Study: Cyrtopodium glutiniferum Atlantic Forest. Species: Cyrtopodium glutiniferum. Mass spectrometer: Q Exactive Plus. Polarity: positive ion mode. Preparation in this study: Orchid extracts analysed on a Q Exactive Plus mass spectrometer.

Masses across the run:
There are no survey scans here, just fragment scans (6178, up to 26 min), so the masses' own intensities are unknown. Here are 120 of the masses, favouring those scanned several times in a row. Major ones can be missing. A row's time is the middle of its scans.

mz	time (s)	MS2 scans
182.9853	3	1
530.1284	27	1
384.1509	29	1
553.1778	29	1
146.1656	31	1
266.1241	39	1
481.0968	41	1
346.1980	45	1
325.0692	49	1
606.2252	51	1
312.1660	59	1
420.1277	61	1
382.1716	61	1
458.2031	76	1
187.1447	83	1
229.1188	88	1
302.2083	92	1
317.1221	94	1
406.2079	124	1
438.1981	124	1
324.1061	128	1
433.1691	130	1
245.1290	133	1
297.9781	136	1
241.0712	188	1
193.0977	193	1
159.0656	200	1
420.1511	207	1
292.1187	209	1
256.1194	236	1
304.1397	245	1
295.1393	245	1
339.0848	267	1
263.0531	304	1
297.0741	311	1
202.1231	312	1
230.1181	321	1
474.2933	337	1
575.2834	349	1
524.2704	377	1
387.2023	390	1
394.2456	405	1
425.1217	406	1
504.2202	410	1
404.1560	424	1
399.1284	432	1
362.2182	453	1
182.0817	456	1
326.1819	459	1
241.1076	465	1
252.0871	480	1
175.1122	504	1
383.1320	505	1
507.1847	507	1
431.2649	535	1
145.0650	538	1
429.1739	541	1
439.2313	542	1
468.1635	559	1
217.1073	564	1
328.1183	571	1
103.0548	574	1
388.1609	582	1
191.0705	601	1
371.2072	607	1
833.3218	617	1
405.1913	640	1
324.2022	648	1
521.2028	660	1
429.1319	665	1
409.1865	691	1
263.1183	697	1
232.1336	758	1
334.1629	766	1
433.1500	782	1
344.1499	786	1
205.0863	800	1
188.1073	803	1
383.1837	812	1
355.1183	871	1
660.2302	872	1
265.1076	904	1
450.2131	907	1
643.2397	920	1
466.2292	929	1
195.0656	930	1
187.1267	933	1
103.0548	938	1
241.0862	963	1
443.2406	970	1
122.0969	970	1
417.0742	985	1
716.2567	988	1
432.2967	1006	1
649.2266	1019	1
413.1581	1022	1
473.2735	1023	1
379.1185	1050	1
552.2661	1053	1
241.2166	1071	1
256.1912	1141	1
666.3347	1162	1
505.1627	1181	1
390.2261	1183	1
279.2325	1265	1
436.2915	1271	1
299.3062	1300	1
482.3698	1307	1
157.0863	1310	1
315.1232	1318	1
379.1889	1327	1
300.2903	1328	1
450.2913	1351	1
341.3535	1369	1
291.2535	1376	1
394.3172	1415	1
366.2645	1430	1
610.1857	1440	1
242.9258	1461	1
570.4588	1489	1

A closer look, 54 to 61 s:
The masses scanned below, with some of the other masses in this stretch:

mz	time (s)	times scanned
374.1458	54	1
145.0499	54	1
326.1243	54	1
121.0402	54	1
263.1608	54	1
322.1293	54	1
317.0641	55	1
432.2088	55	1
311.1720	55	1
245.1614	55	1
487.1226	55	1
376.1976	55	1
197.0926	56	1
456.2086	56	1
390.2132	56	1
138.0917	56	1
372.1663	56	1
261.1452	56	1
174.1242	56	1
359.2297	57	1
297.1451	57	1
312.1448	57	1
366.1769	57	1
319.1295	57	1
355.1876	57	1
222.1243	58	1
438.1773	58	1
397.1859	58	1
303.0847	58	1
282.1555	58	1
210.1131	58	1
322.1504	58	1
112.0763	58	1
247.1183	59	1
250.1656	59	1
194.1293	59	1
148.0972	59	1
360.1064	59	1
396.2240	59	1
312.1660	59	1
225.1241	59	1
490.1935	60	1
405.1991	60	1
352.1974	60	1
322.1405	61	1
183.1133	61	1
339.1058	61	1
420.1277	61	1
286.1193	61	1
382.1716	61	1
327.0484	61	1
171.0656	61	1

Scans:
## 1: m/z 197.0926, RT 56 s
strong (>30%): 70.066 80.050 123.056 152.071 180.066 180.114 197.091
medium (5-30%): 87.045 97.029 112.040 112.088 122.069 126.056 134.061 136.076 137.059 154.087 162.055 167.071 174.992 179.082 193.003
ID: Composition C9H13N2O3+; not identified further.
Fragment ions: 70.066: C4H8N+; 80.050: C5H6N+; 87.045: C4H7O2+; 97.029: C5H5O2+; 112.040: C5H6NO2+ loss of C4H7NO; 123.056: C6H7N2O+ loss of C3H6O2; 126.056: C6H8NO2+ loss of C3H5NO; 134.061: C8H8NO+ loss of CH5NO2; 136.076: C8H10NO+ loss of CH3NO2; 137.059: C8H9O2+ loss of CH4N2O; 152.071: C8H10NO2+ loss of CH3NO; 154.087: C8H12NO2+ loss of HNCO; 162.055: C9H8NO2+ loss of H2O + NH3; 179.082: C9H11N2O2+ loss of H2O; 180.066: C9H10NO3+ loss of NH3; 197.091: C9H13N2O3+ (precursor)

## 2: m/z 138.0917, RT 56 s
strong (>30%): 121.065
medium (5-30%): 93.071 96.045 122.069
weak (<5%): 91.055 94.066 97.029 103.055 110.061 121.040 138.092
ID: Composition C8H12NO+; not identified further. Likely class: Benzene and substituted derivatives.
Fragment ions: 91.055: C7H7+ loss of CH5NO; 93.071: C7H9+ loss of CH3NO; 96.045: C5H6NO+ loss of C3H6; 121.065: C8H9O+ loss of NH3; 138.092: C8H12NO+ (precursor)

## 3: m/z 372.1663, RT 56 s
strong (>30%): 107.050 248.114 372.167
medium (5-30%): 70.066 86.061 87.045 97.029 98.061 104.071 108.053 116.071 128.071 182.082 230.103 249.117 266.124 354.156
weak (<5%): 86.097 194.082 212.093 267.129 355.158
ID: Composition C17H26NO8+; not identified further.
Fragment ions: 70.066: C4H8N+; 86.061: C4H8NO+; 86.097: C5H12N+; 87.045: C4H7O2+; 97.029: C5H5O2+; 98.061: C5H8NO+; 104.071: C4H10NO2+; 107.050: C7H7O+; 116.071: C5H10NO2+; 128.071: C6H10NO2+; 182.082: C9H12NO3+; 230.103: C10H16NO5+; 248.114: C10H18NO6+; 266.124: C10H20NO7+; 354.156: C17H24NO7+ loss of H2O; 372.167: C17H26NO8+ (precursor)

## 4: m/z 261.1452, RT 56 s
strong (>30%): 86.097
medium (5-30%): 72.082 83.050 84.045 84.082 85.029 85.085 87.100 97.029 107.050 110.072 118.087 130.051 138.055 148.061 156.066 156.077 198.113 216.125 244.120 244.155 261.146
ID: Likely Leu-Glu, CC(C)CC(N)C(=O)NC(CCC(=O)O)C(=O)O or a close isomer (C11H20N2O5, [M+H]+). Likely class: Carboxylic acids and derivatives.
Fragment ions: 72.082: C4H10N+; 83.050: C5H7O+; 84.045: C4H6NO+; 84.082: C5H10N+; 85.029: C4H5O2+; 86.097: C5H12N+; 97.029: C5H5O2+; 107.050: C7H7O+; 118.087: C5H12NO2+; 130.051: C5H8NO3+; 138.055: C7H8NO2+; 148.061: C5H10NO4+; 156.066: C7H10NO3+; 198.113: C10H16NO3+ loss of CH5NO2; 216.125: C10H18NO4+ loss of CH3NO; 244.120: C11H18NO5+ loss of NH3; 261.146: C11H21N2O5+ (precursor)
Structure candidates for C11H20N2O5 [M+H]+, most likely first: Leu-Glu, CC(C)CC(N)C(=O)NC(CCC(=O)O)C(=O)O 0.15; Isoleucylglutamate, CCC(C)C(N)C(=O)NC(CCC(=O)O)C(=O)O 0.04; none of these 0.81

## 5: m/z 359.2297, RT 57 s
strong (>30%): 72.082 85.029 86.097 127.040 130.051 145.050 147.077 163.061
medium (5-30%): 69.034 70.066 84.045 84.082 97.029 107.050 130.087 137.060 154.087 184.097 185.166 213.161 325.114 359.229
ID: Ion formula probably C16H31N4O5+. This spectrum alone may not be enough to confirm it.
Fragment ions: 69.034: C4H5O+; 70.066: C4H8N+; 72.082: C4H10N+; 84.045: C4H6NO+; 84.082: C5H10N+; 85.029: C4H5O2+; 86.097: C5H12N+; 97.029: C5H5O2+; 107.050: C7H7O+; 127.040: C6H7O3+; 130.051: C5H8NO3+; 130.087: C6H12NO2+; 137.060: C8H9O2+; 145.050: C6H9O4+; 147.077: C5H11N2O3+; 154.087: C8H12NO2+; 163.061: C6H11O5+; 184.097: C9H14NO3+; 185.166: C10H21N2O+; 213.161: C11H21N2O2+; 359.229: C16H31N4O5+ (precursor)

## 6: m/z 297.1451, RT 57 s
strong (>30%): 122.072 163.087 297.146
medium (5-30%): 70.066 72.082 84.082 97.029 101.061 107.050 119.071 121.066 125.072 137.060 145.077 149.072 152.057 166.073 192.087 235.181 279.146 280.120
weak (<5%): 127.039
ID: Ion formula probably C14H21N2O5+. Another ion of the same compound would help confirm this.
Fragment ions: 70.066: C4H8N+; 72.082: C4H10N+; 84.082: C5H10N+; 97.029: C5H5O2+; 101.061: C5H9O2+; 107.050: C7H7O+; 119.071: C5H11O3+; 121.066: C8H9O+; 125.072: C6H9N2O+; 127.039: C6H7O3+; 137.060: C8H9O2+; 145.077: C9H9N2+; 149.072: C8H9N2O+; 152.057: C4H10NO5+; 163.087: C9H11N2O+; 192.087: C7H14NO5+; 280.120: C14H18NO5+ loss of NH3; 297.146: C14H21N2O5+ (precursor)

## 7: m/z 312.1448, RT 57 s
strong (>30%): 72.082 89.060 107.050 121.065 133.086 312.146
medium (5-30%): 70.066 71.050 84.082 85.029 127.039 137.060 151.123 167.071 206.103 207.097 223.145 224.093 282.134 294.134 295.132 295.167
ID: Composition C15H22NO6+; not identified further.
Fragment ions: 70.066: C4H8N+; 71.050: C4H7O+; 72.082: C4H10N+; 84.082: C5H10N+; 85.029: C4H5O2+; 89.060: C4H9O2+; 107.050: C7H7O+; 121.065: C8H9O+; 127.039: C6H7O3+; 133.086: C6H13O3+; 137.060: C8H9O2+; 167.071: C9H11O3+; 206.103: C8H16NO5+; 224.093: C11H14NO4+ loss of C4H8O2; 294.134: C15H20NO5+ loss of H2O; 312.146: C15H22NO6+ (precursor)

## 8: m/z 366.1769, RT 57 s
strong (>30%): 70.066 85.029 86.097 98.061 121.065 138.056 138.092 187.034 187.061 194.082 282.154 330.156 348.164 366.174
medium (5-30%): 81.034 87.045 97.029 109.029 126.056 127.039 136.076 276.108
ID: Mass differences fit 2 H2O to 330.156. Low-mass fragments fit 138.092 C8H12NO+, 138.056 C7H8NO2+, 136.076 C8H10NO+, 127.039 C6H7O3+, 126.056 C6H8NO2+, 121.065 C8H9O+, 109.029 C6H5O2+, 98.061 C5H8NO+, 97.029 C5H5O2+, 87.045 C4H7O2+, 86.097 C5H12N+, 85.029 C4H5O2+, 81.034 C5H5O+. Possible markers: 136.076 (tyrosine immonium), 86.097 (leucine or isoleucine immonium). No formula scored well. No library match.

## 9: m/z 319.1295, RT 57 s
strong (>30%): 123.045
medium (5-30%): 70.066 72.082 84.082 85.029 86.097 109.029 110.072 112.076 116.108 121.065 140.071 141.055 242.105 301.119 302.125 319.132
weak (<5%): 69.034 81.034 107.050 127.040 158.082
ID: C16H19N2O5+; most likely C16H18N2O5 as [M+H]+. No structure assigned.
Fragment ions: 69.034: C4H5O+; 70.066: C4H8N+; 72.082: C4H10N+; 81.034: C5H5O+; 84.082: C5H10N+; 85.029: C4H5O2+; 86.097: C5H12N+; 107.050: C7H7O+; 109.029: C6H5O2+; 112.076: C6H10NO+; 116.108: C6H14NO+; 121.065: C8H9O+; 123.045: C7H7O2+; 127.040: C6H7O3+; 140.071: C7H10NO2+; 141.055: C7H9O3+; 158.082: C7H12NO3+; 301.119: C16H17N2O4+ loss of H2O; 319.132: C16H19N2O5+ (precursor)

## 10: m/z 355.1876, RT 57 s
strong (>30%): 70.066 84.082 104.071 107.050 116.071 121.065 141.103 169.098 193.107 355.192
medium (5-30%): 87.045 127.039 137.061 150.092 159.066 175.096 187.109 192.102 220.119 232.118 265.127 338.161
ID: Mass differences fit NH3 to 338.161. Low-mass fragments fit 169.098 C8H13N2O2+, 159.066 C7H11O4+, 150.092 C9H12NO+, 141.103 C7H13N2O+, 137.061 C8H9O2+, 127.039 C6H7O3+, 121.065 C8H9O+, 116.071 C5H10NO2+, 107.050 C7H7O+, 104.071 C4H10NO2+, 87.045 C4H7O2+, 84.082 C5H10N+. Possible markers: 84.082 (lysine or pipecolate immonium). No formula scored well. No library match.

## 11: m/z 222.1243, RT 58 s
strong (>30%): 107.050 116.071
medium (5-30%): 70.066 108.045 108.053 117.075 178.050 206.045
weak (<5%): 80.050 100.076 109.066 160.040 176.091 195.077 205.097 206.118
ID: Ion formula probably C11H16N3O2+.
Fragment ions: 70.066: C4H8N+; 107.050: C7H7O+; 108.045: C6H6NO+; 116.071: C5H10NO2+

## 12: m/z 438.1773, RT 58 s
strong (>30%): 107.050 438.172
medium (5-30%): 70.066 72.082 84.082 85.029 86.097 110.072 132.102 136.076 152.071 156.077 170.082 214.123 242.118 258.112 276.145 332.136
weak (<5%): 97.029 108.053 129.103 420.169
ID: Mass differences fit H2O to 420.169. Low-mass fragments fit 170.082 C8H12NO3+, 156.077 C6H10N3O2+, 152.071 C8H10NO2+, 136.076 C8H10NO+, 132.102 C6H14NO2+, 129.103 C6H13N2O+, 110.072 C5H8N3+, 107.050 C7H7O+, 97.029 C5H5O2+, 86.097 C5H12N+, 85.029 C4H5O2+, 84.082 C5H10N+. Possible markers: 136.076 (tyrosine immonium), 110.072 (histidine immonium), 86.097 (leucine or isoleucine immonium). No formula scored well. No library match.

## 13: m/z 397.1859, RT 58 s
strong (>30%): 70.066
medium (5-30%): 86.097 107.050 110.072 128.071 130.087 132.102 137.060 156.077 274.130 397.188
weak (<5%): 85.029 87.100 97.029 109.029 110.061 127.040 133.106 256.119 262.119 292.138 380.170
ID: C21H25N4O4+; most likely C21H24N4O4 as [M+H]+. No structure assigned.
Fragment ions: 70.066: C4H8N+; 86.097: C5H12N+; 107.050: C7H7O+; 109.029: C6H5O2+; 110.072: C5H8N3+; 128.071: C6H10NO2+; 130.087: C6H12NO2+; 132.102: C6H14NO2+; 137.060: C8H9O2+; 156.077: C6H10N3O2+; 397.188: C21H25N4O4+ (precursor)

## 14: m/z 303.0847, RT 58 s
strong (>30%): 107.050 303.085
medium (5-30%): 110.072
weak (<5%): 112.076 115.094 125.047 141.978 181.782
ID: C11H20KO7+; most likely C11H20O7 as [M+K]+. No structure assigned. Another ion of the same compound would help confirm this.
Fragment ions: 107.050: C7H7O+; 303.085: C11H20KO7+ (precursor)

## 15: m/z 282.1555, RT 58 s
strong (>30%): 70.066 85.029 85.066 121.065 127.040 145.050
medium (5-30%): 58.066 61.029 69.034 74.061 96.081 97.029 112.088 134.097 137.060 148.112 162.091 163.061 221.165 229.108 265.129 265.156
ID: Elutes with scan 14, and together they fit one molecule, C11H20O7, as [M+K]+ there and [M+NH4]+ here. The ion is then C11H24NO7+.
Fragment ions: 61.029: C2H5O2+; 69.034: C4H5O+; 85.029: C4H5O2+; 85.066: C5H9O+; 97.029: C5H5O2+; 121.065: C8H9O+; 127.040: C6H7O3+; 137.060: C8H9O2+; 145.050: C6H9O4+; 162.091: C10H12NO+; 163.061: C6H11O5+; 229.108: C11H17O5+ loss of 2 H2O + NH3; 265.129: C11H21O7+ loss of NH3

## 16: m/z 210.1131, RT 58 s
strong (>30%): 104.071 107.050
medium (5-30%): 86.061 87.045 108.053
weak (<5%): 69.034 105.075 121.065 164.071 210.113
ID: C11H16NO3+; most likely C11H15NO3 as [M+H]+. No structure assigned.
Fragment ions: 86.061: C4H8NO+; 87.045: C4H7O2+; 104.071: C4H10NO2+; 107.050: C7H7O+; 210.113: C11H16NO3+ (precursor)

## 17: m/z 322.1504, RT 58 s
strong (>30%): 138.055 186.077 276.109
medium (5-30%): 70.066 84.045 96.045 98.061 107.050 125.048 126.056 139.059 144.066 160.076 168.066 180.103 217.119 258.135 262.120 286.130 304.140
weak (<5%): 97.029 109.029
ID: C13H24NO8+; most likely C13H23NO8 as [M+H]+. No structure assigned.
Fragment ions: 70.066: C4H8N+; 84.045: C4H6NO+; 96.045: C5H6NO+; 97.029: C5H5O2+; 98.061: C5H8NO+; 107.050: C7H7O+; 109.029: C6H5O2+; 126.056: C6H8NO2+; 138.055: C7H8NO2+; 144.066: C6H10NO3+; 160.076: C10H10NO+; 168.066: C8H10NO3+; 180.103: C10H14NO2+; 186.077: C8H12NO4+; 258.135: C12H20NO5+ loss of CH2O2 + H2O; 276.109: C11H18NO7+ loss of C2H6O; 286.130: C13H20NO6+ loss of 2 H2O; 304.140: C13H22NO7+ loss of H2O

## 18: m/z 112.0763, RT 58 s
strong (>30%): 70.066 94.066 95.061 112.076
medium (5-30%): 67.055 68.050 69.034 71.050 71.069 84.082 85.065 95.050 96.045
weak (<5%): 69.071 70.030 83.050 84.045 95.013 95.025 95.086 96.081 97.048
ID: C6H10NO+; most likely C6H9NO as [M+H]+. No structure assigned.
Fragment ions: 67.055: C5H7+ loss of CH3NO; 68.050: C4H6N+ loss of C2H4O; 69.034: C4H5O+ loss of C2H5N; 69.071: C5H9+ loss of HNCO; 70.066: C4H8N+ loss of C2H2O; 71.050: C4H7O+ loss of C2H3N; 84.082: C5H10N+ loss of CO; 85.065: C5H9O+ loss of HCN; 94.066: C6H8N+ loss of H2O; 95.050: C6H7O+ loss of NH3; 96.045: C5H6NO+ loss of CH4; 112.076: C6H10NO+ (precursor)

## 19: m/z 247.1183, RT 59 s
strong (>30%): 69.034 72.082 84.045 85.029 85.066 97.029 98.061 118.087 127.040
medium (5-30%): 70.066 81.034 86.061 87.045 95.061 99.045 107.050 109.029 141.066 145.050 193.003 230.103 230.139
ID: Mass differences fit C6H10O5 to 85.066. Low-mass fragments fit 145.050 C6H9O4+, 141.066 C6H9N2O2+, 127.040 C6H7O3+, 118.087 C5H12NO2+, 99.045 C5H7O2+, 98.061 C5H8NO+, 97.029 C5H5O2+, 95.061 C5H7N2+, 87.045 C4H7O2+, 86.061 C4H8NO+, 85.066 C5H9O+, 85.029 C4H5O2+, 84.045 C4H6NO+, 81.034 C5H5O+. Possible markers: 84.045 (glutamate or glutamine fragment). No formula scored well. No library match.

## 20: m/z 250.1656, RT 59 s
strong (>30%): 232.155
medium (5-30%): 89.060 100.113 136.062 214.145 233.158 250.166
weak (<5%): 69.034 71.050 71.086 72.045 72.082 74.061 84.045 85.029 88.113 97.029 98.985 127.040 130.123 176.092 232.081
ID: C11H24NO5+; most likely C11H23NO5 as [M+H]+. No structure assigned. Likely class: Organooxygen compounds.
Fragment ions: 89.060: C4H9O2+; 100.113: C6H14N+; 214.145: C11H20NO3+ loss of 2 H2O; 232.155: C11H22NO4+ loss of H2O; 250.166: C11H24NO5+ (precursor)

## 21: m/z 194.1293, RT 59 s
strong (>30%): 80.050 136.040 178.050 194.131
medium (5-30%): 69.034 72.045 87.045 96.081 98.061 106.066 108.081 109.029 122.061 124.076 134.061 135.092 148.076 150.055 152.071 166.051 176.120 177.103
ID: Ion formula probably C10H16N3O+.
Fragment ions: 69.034: C4H5O+; 72.045: C3H6NO+; 80.050: C5H6N+; 96.081: C6H10N+ loss of C4H6N2O; 98.061: C5H8NO+ loss of C5H8N2; 106.066: C7H8N+ loss of C3H8N2O; 108.081: C7H10N+ loss of C3H6N2O; 122.061: C7H8NO+ loss of C3H8N2; 124.076: C7H10NO+ loss of C3H6N2; 134.061: C8H8NO+ loss of C2H8N2; 135.092: C8H11N2+ loss of C2H5NO; 148.076: C9H10NO+ loss of CH6N2; 176.120: C10H14N3+ loss of H2O; 177.103: C10H13N2O+ loss of NH3; 194.131: C10H16N3O+ (precursor)

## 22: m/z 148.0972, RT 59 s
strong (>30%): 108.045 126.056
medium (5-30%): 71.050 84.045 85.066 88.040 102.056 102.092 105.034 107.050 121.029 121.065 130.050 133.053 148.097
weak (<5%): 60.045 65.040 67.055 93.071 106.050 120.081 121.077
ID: Composition C6H14NO3+; not identified further. Much of the strong signal is not assigned to this ion.

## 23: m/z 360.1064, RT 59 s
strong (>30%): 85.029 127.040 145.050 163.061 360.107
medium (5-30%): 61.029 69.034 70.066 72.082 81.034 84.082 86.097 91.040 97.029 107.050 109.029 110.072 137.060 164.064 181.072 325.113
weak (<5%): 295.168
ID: Appears at about the same time as scan 17, and together they fit one molecule, C13H23NO8, as [M+H]+ there and [M+K]+ here. The ion is then C13H23KNO8+.
Fragment ions: 61.029: C2H5O2+; 69.034: C4H5O+; 70.066: C4H8N+; 72.082: C4H10N+; 81.034: C5H5O+; 84.082: C5H10N+; 85.029: C4H5O2+; 86.097: C5H12N+; 91.040: C3H7O3+; 97.029: C5H5O2+; 107.050: C7H7O+; 109.029: C6H5O2+; 127.040: C6H7O3+; 137.060: C8H9O2+; 145.050: C6H9O4+; 163.061: C6H11O5+; 181.072: C6H13O6+; 360.107: C13H23KNO8+ (precursor)

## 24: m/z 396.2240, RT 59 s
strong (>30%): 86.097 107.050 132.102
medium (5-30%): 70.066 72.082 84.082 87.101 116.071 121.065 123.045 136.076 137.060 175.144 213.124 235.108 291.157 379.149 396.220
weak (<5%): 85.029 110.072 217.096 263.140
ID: Tentative formulas, best first: C17H34NO9+, score 0.53. Assuming C17H34NO9+: fragment formulas: 137.060 C8H9O2+, 123.045 C7H7O2+, 121.065 C8H9O+, 107.050 C7H7O+. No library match.

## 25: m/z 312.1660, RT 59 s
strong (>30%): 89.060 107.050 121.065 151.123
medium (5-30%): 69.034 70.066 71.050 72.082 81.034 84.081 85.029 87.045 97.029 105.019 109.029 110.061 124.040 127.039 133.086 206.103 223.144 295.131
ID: Ion formula probably C12H26NO8+.
Fragment ions: 69.034: C4H5O+; 70.066: C4H8N+; 71.050: C4H7O+; 72.082: C4H10N+; 81.034: C5H5O+; 84.081: C5H10N+; 85.029: C4H5O2+; 87.045: C4H7O2+; 89.060: C4H9O2+; 97.029: C5H5O2+; 105.019: C3H5O4+; 107.050: C7H7O+; 109.029: C6H5O2+; 110.061: C6H8NO+; 121.065: C8H9O+; 124.040: C6H6NO2+; 127.039: C6H7O3+; 133.086: C6H13O3+; 206.103: C8H16NO5+

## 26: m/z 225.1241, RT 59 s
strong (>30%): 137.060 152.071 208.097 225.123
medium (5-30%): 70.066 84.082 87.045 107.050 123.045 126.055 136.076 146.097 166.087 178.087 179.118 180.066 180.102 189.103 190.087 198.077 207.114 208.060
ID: C11H17N2O3+; most likely C11H16N2O3 as [M+H]+. No structure assigned.
Fragment ions: 70.066: C4H8N+; 84.082: C5H10N+; 87.045: C4H7O2+; 107.050: C7H7O+; 123.045: C7H7O2+; 126.055: C6H8NO2+ loss of C5H9NO; 136.076: C8H10NO+ loss of C3H7NO2; 137.060: C8H9O2+ loss of C3H8N2O; 146.097: C10H12N+ loss of CH5NO3; 152.071: C8H10NO2+ loss of C3H7NO; 166.087: C9H12NO2+ loss of C2H5NO; 178.087: C10H12NO2+ loss of CH5NO; 179.118: C10H15N2O+ loss of CH2O2; 180.066: C9H10NO3+ loss of C2H7N; 180.102: C10H14NO2+ loss of CH3NO; 189.103: C11H13N2O+ loss of 2 H2O; 190.087: C11H12NO2+ loss of H2O + NH3; 207.114: C11H15N2O2+ loss of H2O; 208.097: C11H14NO3+ loss of NH3; 225.123: C11H17N2O3+ (precursor)

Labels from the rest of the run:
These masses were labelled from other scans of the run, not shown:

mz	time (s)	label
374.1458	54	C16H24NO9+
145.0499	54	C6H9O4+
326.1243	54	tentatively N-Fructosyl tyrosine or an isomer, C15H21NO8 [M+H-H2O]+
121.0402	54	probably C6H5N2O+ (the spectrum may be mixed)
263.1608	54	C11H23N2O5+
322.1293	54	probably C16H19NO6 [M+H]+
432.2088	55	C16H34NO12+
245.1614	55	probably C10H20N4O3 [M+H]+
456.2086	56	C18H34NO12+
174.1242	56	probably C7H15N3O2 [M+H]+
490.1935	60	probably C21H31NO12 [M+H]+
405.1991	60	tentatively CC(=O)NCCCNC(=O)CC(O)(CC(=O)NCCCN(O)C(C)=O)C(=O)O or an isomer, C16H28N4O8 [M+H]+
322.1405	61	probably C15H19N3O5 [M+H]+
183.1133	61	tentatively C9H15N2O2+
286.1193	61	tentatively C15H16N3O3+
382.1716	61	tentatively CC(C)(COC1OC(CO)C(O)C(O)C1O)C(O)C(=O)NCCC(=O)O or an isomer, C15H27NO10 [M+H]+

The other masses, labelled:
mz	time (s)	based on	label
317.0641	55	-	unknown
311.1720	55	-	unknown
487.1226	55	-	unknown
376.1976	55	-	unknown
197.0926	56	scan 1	C9H13N2O3+
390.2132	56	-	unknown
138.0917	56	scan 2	C8H12NO+
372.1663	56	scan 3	C17H26NO8+
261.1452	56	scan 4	likely Leu-Glu or an isomer, C11H20N2O5 [M+H]+
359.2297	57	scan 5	tentatively C16H31N4O5+
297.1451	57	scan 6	tentatively C14H21N2O5+
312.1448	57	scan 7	C15H22NO6+
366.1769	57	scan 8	unknown
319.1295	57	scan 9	probably C16H18N2O5 [M+H]+
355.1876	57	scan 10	unknown
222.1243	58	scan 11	tentatively C11H16N3O2+
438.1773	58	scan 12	unknown
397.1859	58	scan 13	probably C21H24N4O4 [M+H]+
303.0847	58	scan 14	probably C11H20O7 [M+K]+
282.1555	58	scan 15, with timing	probably [M+NH4]+ of the molecule that gives 303.0847 (C11H20O7)
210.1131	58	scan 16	probably C11H15NO3 [M+H]+
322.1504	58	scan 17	probably C13H23NO8 [M+H]+
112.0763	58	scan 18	probably C6H9NO [M+H]+
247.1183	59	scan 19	unknown
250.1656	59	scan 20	probably C11H23NO5 [M+H]+
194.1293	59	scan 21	tentatively C10H16N3O+
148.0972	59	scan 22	probably C6H14NO3+ (the spectrum may be mixed)
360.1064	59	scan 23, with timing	probably [M+K]+ of the molecule that gives 322.1504 (C13H23NO8)
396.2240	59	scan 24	unknown
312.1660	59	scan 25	tentatively C12H26NO8+
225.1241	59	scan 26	probably C11H16N2O3 [M+H]+
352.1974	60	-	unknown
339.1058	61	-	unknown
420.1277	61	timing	probably [M+K]+ of the molecule that gives 382.1716 (C15H27NO10)
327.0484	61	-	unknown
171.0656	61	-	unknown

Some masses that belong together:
- At 58 s, 2 masses probably come from one molecule, C11H20O7: 303.0847 [M+K]+ and 282.1555 [M+NH4]+.
- At 58 s, 2 masses probably come from one molecule, C13H23NO8: 322.1504 [M+H]+ and 360.1064 [M+K]+.
- At 61 s, 2 masses probably come from one molecule, tentatively CC(C)(COC1OC(CO)C(O)C(O)C1O)C(O)C(=O)NCCC(=O)O or an isomer (C15H27NO10): 382.1716 [M+H]+ and 420.1277 [M+K]+.